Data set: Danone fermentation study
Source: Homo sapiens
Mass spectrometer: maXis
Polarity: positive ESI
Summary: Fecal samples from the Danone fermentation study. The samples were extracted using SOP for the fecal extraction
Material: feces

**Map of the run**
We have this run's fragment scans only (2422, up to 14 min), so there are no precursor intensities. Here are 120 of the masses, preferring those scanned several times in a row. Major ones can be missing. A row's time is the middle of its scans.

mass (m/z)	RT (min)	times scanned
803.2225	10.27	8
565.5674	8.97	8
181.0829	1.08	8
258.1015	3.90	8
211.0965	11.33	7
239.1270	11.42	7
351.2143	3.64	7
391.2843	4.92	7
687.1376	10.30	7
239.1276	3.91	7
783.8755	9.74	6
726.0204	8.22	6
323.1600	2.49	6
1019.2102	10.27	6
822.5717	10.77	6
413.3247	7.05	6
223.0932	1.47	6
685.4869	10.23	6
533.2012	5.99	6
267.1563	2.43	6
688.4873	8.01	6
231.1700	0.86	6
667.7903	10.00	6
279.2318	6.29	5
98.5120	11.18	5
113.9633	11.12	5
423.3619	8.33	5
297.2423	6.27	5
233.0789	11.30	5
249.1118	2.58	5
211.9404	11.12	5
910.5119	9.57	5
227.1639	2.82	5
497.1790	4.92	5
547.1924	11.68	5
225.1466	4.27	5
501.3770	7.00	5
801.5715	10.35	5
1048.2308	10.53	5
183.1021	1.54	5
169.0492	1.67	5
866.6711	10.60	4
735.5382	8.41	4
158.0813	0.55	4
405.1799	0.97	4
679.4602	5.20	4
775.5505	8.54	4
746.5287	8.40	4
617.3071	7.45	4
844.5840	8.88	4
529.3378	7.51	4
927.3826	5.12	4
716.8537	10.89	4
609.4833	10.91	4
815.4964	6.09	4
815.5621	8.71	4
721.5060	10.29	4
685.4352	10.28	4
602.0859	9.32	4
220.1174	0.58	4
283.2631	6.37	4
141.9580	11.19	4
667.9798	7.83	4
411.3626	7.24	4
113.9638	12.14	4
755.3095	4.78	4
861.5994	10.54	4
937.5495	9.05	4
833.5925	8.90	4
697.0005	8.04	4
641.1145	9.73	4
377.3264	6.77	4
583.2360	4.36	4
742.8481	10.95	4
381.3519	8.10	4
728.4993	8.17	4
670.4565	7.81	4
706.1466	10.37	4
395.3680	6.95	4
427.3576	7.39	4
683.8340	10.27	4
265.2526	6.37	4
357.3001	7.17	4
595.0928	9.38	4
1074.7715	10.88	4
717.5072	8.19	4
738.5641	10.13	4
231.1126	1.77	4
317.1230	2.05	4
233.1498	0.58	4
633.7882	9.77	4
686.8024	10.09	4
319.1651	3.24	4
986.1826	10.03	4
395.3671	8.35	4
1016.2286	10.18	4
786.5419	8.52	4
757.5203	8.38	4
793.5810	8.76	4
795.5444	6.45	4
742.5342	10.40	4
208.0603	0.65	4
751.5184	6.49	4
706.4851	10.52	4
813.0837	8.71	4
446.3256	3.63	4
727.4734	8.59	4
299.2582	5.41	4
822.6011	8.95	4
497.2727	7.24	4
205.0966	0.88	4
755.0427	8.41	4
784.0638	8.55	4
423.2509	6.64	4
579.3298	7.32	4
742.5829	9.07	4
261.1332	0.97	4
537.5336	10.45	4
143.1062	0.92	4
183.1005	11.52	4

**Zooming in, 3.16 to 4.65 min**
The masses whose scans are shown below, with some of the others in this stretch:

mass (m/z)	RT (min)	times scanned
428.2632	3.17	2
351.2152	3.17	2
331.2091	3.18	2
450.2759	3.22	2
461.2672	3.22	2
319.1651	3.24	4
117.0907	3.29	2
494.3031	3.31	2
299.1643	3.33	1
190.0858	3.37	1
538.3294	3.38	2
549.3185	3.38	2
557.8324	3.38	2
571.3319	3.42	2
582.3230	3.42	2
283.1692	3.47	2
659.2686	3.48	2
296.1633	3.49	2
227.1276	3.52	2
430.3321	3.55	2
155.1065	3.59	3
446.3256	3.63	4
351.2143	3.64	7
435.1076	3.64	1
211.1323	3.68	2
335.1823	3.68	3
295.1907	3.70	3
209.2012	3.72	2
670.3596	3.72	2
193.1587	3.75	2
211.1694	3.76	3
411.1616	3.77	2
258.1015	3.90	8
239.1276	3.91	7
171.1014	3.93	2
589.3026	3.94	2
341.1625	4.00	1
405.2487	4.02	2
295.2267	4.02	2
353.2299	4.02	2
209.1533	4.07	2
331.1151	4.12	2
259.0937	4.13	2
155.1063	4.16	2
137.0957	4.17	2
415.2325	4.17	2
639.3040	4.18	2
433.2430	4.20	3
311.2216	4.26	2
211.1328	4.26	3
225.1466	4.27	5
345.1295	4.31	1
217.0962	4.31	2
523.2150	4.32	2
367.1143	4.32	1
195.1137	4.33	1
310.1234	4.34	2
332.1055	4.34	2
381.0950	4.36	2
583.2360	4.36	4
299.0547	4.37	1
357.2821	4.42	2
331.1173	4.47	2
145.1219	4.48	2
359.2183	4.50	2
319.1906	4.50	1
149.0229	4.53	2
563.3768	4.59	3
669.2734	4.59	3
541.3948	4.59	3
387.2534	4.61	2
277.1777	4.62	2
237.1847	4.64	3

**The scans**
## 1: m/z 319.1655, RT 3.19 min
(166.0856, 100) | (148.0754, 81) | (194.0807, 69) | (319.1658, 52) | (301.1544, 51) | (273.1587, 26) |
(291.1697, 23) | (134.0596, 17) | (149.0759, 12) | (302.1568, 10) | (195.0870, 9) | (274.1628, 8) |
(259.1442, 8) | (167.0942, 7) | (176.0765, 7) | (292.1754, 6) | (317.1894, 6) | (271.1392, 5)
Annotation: Ion C17H23N2O4+, likely [M+H]+ of C17H22N2O4; structure open.
Fragment ions:
  134.0596 = C8H8NO+
  148.0754 = C9H10NO+
  166.0856 = C9H12NO2+
  194.0807 = C10H12NO3+
  259.1442 = C15H19N2O2+ loss of C2H4O2
  273.1587 = C16H21N2O2+ loss of CH2O2
  291.1697 = C16H23N2O3+ loss of CO
  301.1544 = C17H21N2O3+ loss of H2O
  319.1658 = precursor

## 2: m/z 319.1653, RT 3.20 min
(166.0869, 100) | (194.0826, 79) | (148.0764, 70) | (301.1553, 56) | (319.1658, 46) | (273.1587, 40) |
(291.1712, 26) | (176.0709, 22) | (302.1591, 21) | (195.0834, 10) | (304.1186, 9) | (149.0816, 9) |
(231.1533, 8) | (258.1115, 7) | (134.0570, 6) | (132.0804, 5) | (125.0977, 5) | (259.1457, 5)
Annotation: Ion C17H23N2O4+, likely [M+H]+ of C17H22N2O4; structure open.
Fragment ions:
  132.0804 = C9H10N+
  148.0764 = C9H10NO+
  166.0869 = C9H12NO2+
  176.0709 = C10H10NO2+
  258.1115 = C15H16NO3+ loss of C2H7NO
  273.1587 = C16H21N2O2+ loss of CH2O2
  291.1712 = C16H23N2O3+ loss of CO
  301.1553 = C17H21N2O3+ loss of H2O
  319.1658 = precursor

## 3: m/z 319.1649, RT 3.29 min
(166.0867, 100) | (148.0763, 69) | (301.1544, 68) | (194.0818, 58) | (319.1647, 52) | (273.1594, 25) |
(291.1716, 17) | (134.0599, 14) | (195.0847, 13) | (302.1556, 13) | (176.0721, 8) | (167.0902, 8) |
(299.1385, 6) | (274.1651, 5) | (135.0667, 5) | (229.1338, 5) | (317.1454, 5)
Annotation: Ion C17H23N2O4+, likely [M+H]+ of C17H22N2O4; structure open.
Fragment ions:
  134.0599 = C8H8NO+
  148.0763 = C9H10NO+
  166.0867 = C9H12NO2+
  194.0818 = C10H12NO3+
  229.1338 = C14H17N2O+ loss of C3H6O3
  273.1594 = C16H21N2O2+ loss of CH2O2
  301.1544 = C17H21N2O3+ loss of H2O
  319.1647 = precursor

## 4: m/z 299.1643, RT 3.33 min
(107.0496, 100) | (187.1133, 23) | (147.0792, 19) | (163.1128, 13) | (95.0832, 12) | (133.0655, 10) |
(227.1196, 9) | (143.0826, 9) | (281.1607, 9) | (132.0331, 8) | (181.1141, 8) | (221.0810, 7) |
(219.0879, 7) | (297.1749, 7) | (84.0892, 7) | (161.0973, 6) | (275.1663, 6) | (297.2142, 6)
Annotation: Ion formula C19H23O3+; adduct and structure open.
Fragment ions:
  107.0496 = C7H7O+
  147.0792 = C10H11O+

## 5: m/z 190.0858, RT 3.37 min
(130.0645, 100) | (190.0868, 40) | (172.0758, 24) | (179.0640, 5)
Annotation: Ion C11H12NO2+, likely [M+H]+ of C11H11NO2; structure open. Class: Indoles and derivatives.
Possible structures for C11H11NO2 [M+H]+ (probability):
  39% Indole-3-propionic acid, O=C(O)CCc1c[nH]c2ccccc12
  61% not listed
Fragment ions:
  130.0645 = C9H8N+ loss of C2H4O2
  172.0758 = C11H10NO+ loss of H2O
  190.0868 = precursor

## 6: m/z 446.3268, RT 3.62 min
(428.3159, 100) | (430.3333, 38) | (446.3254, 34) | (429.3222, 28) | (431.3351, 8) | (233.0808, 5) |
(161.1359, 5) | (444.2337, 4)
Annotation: Ion formula C27H44NO4+; adduct and structure open. Class: Steroids and steroid derivatives.
Fragment ions:
  233.0808 = C13H13O4+
  428.3159 = C27H42NO3+ loss of H2O
  446.3254 = precursor

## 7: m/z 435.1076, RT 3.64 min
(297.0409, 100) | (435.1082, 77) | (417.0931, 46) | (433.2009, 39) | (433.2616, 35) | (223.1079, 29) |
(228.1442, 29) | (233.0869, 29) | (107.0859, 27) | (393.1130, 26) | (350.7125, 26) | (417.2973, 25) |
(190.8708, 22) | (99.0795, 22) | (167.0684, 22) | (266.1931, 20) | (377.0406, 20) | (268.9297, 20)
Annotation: By mass alone: 107.0859 C8H11+. No confident formula. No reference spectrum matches.

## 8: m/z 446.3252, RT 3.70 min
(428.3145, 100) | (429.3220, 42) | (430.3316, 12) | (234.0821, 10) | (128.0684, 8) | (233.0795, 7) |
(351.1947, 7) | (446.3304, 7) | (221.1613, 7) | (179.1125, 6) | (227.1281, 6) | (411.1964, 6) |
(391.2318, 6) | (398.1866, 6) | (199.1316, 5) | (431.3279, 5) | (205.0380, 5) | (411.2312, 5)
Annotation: Ion formula C27H44NO4+; adduct and structure open.
Fragment ions:
  199.1316 = C11H19O3+
  227.1281 = C12H19O4+
  233.0795 = C13H13O4+
  428.3145 = C27H42NO3+ loss of H2O
  429.3220 = C27H43NO3+•
  446.3304 = precursor

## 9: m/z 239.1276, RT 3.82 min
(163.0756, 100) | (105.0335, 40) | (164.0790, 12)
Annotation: Ion C13H19O4+, likely [M+H]+ of C13H18O4; structure open. Class: Benzene and substituted derivatives.
Fragment ions:
  105.0335 = C7H5O+
  163.0756 = C10H11O2+ loss of C3H8O2

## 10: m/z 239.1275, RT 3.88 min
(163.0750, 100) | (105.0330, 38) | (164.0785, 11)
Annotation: Ion C13H19O4+, likely [M+H]+ of C13H18O4; structure open. Class: Benzene and substituted derivatives.
Possible structures for C13H18O4 [M+H]+ (probability):
  19% 1-(2-hydroxypropoxy)propan-2-yl benzoate, CC(O)COCC(C)OC(=O)c1ccccc1
  9% 1-(1-hydroxypropan-2-yloxy)propan-2-yl benzoate, CC(CO)OCC(C)OC(=O)c1ccccc1
  8% 2-(2-hydroxypropoxy)propyl benzoate, CC(O)COC(C)COC(=O)c1ccccc1
  6% 3-(3-hydroxypropoxy)propyl benzoate, O=C(OCCCOCCCO)c1ccccc1
  4% 2-(1-hydroxypropan-2-yloxy)propyl benzoate, CC(CO)OC(C)COC(=O)c1ccccc1
  54% not listed
Fragment ions:
  105.0330 = C7H5O+
  163.0750 = C10H11O2+ loss of C3H8O2

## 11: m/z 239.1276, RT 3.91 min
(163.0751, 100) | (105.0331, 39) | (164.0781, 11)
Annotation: Ion C13H19O4+, likely [M+H]+ of C13H18O4; structure open.
Fragment ions:
  105.0331 = C7H5O+
  163.0751 = C10H11O2+ loss of C3H8O2

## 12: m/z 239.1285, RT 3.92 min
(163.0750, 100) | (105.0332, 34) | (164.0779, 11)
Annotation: Ion C13H19O4+, likely [M+H]+ of C13H18O4; structure open.
Fragment ions:
  105.0332 = C7H5O+
  163.0750 = C10H11O2+ loss of C3H8O2

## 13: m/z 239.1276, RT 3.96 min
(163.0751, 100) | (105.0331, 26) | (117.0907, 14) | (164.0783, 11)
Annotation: Ion C13H19O4+, likely [M+H]+ of C13H18O4; structure open.
Fragment ions:
  105.0331 = C7H5O+
  117.0907 = C6H13O2+
  163.0751 = C10H11O2+ loss of C3H8O2

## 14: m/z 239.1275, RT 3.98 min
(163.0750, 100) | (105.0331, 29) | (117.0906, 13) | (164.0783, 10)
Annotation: Ion C13H19O4+, likely [M+H]+ of C13H18O4; structure open. Class: Benzene and substituted derivatives.
Fragment ions:
  105.0331 = C7H5O+
  117.0906 = C6H13O2+
  163.0750 = C10H11O2+ loss of C3H8O2

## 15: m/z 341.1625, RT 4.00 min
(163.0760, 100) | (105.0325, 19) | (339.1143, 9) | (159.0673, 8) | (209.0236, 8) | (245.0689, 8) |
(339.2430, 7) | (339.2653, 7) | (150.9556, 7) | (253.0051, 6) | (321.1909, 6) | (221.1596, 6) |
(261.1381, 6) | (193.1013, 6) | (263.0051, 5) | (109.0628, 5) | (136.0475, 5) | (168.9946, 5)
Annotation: Tentative formulas, best first: C16H26N2O4P+ 0.15. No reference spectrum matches.

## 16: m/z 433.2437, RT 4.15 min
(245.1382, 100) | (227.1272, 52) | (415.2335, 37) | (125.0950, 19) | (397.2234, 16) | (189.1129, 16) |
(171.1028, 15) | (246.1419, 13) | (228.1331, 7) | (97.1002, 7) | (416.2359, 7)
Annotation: Best ion formula, uncertain: C21H37O9+.
Fragment ions:
  97.1002 = C7H13+
  125.0950 = C8H13O+
  189.1129 = C9H17O4+
  227.1272 = C12H19O4+
  245.1382 = C12H21O5+
  397.2234 = C21H33O7+ loss of 2 H2O
  415.2335 = C21H35O8+ loss of H2O

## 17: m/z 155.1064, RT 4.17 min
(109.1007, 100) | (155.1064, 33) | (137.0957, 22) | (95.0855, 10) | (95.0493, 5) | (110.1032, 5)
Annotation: Ion formula C9H15O2+; adduct and structure open.
Fragment ions:
  95.0493 = C6H7O+ loss of C3H8O
  95.0855 = C7H11+ loss of C2H4O2
  109.1007 = C8H13+ loss of CH2O2
  137.0957 = C9H13O+ loss of H2O
  155.1064 = precursor

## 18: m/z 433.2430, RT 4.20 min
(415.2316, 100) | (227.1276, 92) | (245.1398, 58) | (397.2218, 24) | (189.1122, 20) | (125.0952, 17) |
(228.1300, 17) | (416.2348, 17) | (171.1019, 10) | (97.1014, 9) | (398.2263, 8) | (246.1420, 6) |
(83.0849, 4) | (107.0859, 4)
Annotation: Best ion formula, uncertain: C21H37O9+.
Fragment ions:
  83.0849 = C6H11+
  97.1014 = C7H13+
  107.0859 = C8H11+
  125.0952 = C8H13O+
  171.1019 = C9H15O3+
  189.1122 = C9H17O4+
  227.1276 = C12H19O4+
  397.2218 = C21H33O7+ loss of 2 H2O
  415.2316 = C21H35O8+ loss of H2O

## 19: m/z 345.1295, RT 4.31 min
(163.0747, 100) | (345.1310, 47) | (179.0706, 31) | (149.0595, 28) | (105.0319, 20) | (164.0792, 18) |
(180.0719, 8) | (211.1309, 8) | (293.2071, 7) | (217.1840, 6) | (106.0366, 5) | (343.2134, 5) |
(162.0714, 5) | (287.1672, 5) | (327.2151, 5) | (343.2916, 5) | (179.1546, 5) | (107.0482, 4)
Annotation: Best ion formula, uncertain: C17H22NaO6+. This scan alone may not settle the call.
Fragment ions:
  107.0482 = C7H7O+
  149.0595 = C9H9O2+
  163.0747 = C10H11O2+
  179.0706 = C10H11O3+
  345.1310 = precursor

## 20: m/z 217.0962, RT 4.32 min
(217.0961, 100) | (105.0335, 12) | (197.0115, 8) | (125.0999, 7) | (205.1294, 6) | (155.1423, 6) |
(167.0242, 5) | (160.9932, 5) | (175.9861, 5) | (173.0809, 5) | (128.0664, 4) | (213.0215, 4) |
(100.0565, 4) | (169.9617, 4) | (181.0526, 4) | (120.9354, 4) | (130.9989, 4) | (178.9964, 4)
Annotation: Best ion formula, uncertain: C12H13N2O2+. This scan alone may not settle the call.

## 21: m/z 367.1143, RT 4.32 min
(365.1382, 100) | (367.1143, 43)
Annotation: Best ion formula, uncertain: C19H20NaO6+. This scan alone may not settle the call. Much of the strong signal is not assigned to this ion.

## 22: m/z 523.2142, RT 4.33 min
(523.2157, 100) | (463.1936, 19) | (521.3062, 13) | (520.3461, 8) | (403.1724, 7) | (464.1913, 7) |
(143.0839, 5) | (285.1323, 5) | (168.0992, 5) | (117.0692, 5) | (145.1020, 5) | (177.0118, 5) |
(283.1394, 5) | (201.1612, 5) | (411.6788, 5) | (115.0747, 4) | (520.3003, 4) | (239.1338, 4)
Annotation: Best ion formula, uncertain: C24H36NaO11+.

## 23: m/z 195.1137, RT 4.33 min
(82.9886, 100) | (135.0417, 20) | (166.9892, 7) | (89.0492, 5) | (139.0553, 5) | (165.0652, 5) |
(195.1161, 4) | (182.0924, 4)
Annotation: Ion C8H20O3P+, likely [M+H]+ of C8H19O3P; structure open. This scan alone may not settle the call.
Possible structures for C8H19O3P [M+H]+ (probability):
  10% dibutyl hydrogen phosphite, CCCCOP(O)OCCCC
  90% not listed
Fragment ions:
  82.9886 = H4O3P+
  195.1161 = precursor

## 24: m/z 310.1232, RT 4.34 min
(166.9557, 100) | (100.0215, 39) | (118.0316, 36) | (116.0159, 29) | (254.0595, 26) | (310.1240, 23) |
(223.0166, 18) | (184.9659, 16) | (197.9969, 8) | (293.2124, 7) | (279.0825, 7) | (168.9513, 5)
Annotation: Ion C12H25NO4PS+, likely [M+H]+ of C12H24NO4PS; structure open.
Fragment ions:
  100.0215 = C4H6NS+
  116.0159 = C4H6NOS+
  118.0316 = C4H8NOS+
  166.9557 = C3H4O4PS+
  197.9969 = C4H9NO4PS+
  254.0595 = C8H17NO4PS+ loss of C4H8
  279.0825 = C11H20O4PS+ loss of CH5N
  310.1240 = precursor

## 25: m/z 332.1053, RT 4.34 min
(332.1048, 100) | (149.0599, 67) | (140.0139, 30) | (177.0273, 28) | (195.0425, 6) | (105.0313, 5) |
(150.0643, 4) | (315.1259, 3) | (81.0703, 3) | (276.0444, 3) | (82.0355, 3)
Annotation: Appears at about the same time as scan 24, and together they fit one molecule, C12H24NO4PS, as [M+H]+ there and [M+Na]+ here. Going by this scan only: Best ion formula, uncertain: C18H19ClNO3+. This scan alone may not settle the call.
Fragment ions:
  81.0703 = C6H9+
  149.0599 = C9H9O2+
  195.0425 = C13H7O2+
  332.1048 = precursor

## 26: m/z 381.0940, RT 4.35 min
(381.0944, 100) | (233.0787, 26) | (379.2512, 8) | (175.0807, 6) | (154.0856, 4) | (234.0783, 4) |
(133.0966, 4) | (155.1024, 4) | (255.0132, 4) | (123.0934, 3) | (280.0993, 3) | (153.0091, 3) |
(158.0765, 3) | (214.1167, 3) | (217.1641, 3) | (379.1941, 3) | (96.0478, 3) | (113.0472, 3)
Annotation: Best ion formula, uncertain: C19H18NaO7+. This scan alone may not settle the call.

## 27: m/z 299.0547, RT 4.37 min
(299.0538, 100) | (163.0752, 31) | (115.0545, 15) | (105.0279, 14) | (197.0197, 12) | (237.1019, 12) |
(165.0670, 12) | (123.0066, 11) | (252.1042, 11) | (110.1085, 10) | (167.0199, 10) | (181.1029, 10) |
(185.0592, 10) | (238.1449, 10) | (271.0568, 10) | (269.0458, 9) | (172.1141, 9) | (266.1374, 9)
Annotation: Best ion formula, uncertain: C16H11O6+.

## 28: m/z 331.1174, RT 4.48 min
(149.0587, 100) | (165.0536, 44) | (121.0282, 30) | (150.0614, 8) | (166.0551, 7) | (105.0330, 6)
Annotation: Ion C18H19O6+, likely [M+H]+ of C18H18O6; structure open.
Possible structures for C18H18O6 [M+H]+ (probability):
  15% O=C(OCCOCCOC(=O)c1ccc(O)cc1)c1ccccc1 (in silico)
  3% O=C(OCCOCCOC(=O)c1ccccc1O)c1ccccc1 (in silico)
  82% not listed
Fragment ions:
  105.0330 = C7H5O+
  121.0282 = C7H5O2+
  149.0587 = C9H9O2+
  165.0536 = C9H9O3+

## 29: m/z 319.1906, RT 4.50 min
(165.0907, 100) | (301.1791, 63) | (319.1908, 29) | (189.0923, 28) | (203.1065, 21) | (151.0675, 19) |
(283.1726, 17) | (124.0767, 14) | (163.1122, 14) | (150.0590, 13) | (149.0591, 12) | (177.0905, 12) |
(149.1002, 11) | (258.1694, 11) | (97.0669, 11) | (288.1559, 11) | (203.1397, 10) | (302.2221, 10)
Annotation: Ion formula C19H27O4+; adduct and structure open.
Fragment ions:
  149.0591 = C9H9O2+
  163.1122 = C11H15O+
  165.0907 = C10H13O2+
  177.0905 = C11H13O2+
  203.1065 = C13H15O2+
  301.1791 = C19H25O3+ loss of H2O
  319.1908 = precursor

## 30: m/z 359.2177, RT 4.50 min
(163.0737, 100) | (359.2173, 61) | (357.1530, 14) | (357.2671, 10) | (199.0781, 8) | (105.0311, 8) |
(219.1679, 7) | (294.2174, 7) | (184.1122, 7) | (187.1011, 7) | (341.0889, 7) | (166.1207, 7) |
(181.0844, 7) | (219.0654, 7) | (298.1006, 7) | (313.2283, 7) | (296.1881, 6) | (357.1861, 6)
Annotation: Best ion formula, uncertain: C20H32NaO4+. This scan alone may not settle the call.

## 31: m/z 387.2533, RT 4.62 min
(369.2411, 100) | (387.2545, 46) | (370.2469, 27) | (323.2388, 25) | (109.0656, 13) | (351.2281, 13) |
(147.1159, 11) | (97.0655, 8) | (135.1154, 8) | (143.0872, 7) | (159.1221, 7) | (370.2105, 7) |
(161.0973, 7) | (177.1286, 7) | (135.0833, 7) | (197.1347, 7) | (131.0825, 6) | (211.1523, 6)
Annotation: Ion formula C24H35O4+; adduct and structure open.
Possible structures for C24H34O4 [M+H]+ (probability):
  10% 3,12-Dioxochol-4-en-24-oic Acid, CC(CCC(=O)O)C1CCC2C3CCC4=CC(=O)CCC4(C)C3CC(=O)C12C
  10% 3,12-Dioxo-5beta-chol-14-en-24-oic Acid, CC(CCC(=O)O)C1CC=C2C3CCC4CC(=O)CCC4(C)C3CC(=O)C21C
  7% 1,7-Dioxo-5beta-chol-2-en-24-oic acid, CC(CCC(=O)O)C1CCC2C3C(=O)CC4CC=CC(=O)C4(C)C3CCC12C
  5% 7,12-Dioxochol-5-en-24-oic Acid, CC(CCC(=O)O)C1CCC2C3C(=O)C=C4CCCCC4(C)C3CC(=O)C12C
  68% not listed
Fragment ions:
  97.0655 = C6H9O+
  109.0656 = C7H9O+
  147.1159 = C11H15+
  369.2411 = C24H33O3+ loss of H2O
  387.2545 = precursor

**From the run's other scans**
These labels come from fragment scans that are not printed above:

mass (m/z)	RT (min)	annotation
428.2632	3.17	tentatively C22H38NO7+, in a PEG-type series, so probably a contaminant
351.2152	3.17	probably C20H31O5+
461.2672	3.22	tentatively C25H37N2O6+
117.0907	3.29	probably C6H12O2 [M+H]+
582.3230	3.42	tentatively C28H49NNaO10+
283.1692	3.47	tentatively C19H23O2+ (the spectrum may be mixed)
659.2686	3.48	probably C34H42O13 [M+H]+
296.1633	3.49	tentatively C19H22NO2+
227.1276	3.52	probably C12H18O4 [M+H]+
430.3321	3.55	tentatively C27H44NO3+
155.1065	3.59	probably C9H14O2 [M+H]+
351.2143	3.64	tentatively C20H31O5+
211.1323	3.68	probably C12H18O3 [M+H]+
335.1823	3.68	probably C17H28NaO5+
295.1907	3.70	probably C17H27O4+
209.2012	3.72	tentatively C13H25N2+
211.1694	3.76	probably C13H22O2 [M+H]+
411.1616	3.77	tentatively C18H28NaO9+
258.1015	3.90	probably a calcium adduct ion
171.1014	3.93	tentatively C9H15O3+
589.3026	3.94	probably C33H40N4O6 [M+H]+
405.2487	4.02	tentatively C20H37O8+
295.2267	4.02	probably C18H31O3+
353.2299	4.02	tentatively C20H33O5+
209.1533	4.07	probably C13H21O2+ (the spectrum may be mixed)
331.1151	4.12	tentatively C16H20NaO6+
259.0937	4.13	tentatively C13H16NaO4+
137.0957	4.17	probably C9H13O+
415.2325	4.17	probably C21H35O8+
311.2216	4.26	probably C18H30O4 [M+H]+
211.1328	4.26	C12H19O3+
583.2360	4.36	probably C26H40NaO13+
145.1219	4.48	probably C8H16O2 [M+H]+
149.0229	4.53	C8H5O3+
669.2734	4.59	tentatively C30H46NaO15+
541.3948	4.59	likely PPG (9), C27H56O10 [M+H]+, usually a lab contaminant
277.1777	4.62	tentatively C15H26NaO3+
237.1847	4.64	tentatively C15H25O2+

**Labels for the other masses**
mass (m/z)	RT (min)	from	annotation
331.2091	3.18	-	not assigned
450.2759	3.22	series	likely a PEG-type polymer or detergent, one of a series 44.026 Da apart in neutral mass
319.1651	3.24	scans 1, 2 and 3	probably C17H22N2O4 [M+H]+
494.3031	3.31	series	likely a PEG-type polymer or detergent, one of a series 44.026 Da apart in neutral mass
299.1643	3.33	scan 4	C19H23O3+
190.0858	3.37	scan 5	probably C11H11NO2 [M+H]+
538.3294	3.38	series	likely a PEG-type polymer or detergent, one of a series 44.026 Da apart in neutral mass
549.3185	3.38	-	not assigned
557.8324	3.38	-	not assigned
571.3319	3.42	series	likely a PEG-type polymer or detergent, one of a series 44.026 Da apart in neutral mass
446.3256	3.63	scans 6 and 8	C27H44NO4+
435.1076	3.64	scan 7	not assigned
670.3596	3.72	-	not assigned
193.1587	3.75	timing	probably [M+H-H2O]+ of the molecule that gives 211.1694 (C13H22O2)
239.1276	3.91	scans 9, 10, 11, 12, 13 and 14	probably C13H18O4 [M+H]+
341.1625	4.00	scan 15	not assigned
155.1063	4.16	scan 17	C9H15O2+
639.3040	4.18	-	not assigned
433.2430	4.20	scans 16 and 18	tentatively C21H37O9+
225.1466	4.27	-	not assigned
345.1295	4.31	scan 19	tentatively C17H22NaO6+
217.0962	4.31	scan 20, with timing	tentatively C12H13N2O2+, though it may just be [M+Na]+ of the molecule that gives 195.1137 (C8H19O3P)
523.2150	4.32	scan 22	tentatively C24H36NaO11+
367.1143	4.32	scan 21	tentatively C19H20NaO6+ (the spectrum may be mixed)
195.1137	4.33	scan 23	probably C8H19O3P [M+H]+
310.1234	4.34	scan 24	probably C12H24NO4PS [M+H]+
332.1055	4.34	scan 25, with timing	tentatively C18H19ClNO3+, though it may just be [M+Na]+ of the molecule that gives 310.1234 (C12H24NO4PS)
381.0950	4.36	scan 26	tentatively C19H18NaO7+
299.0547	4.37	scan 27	tentatively C16H11O6+
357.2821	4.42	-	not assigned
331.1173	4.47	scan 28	probably C18H18O6 [M+H]+
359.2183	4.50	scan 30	tentatively C20H32NaO4+
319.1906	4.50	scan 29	C19H27O4+
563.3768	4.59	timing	probably [M+Na]+ of the molecule that gives 541.3948 (likely PPG (9)), usually a lab contaminant
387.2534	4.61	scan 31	C24H35O4+

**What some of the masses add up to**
- At 3.76 min, 2 masses probably come from one molecule, C13H22O2: 211.1694 [M+H]+ and 193.1587 [M+H-H2O]+.
- At 4.59 min, 2 masses probably come from one molecule, likely PPG (9) (C27H56O10), usually a lab contaminant: 541.3948 [M+H]+ and 563.3768 [M+Na]+.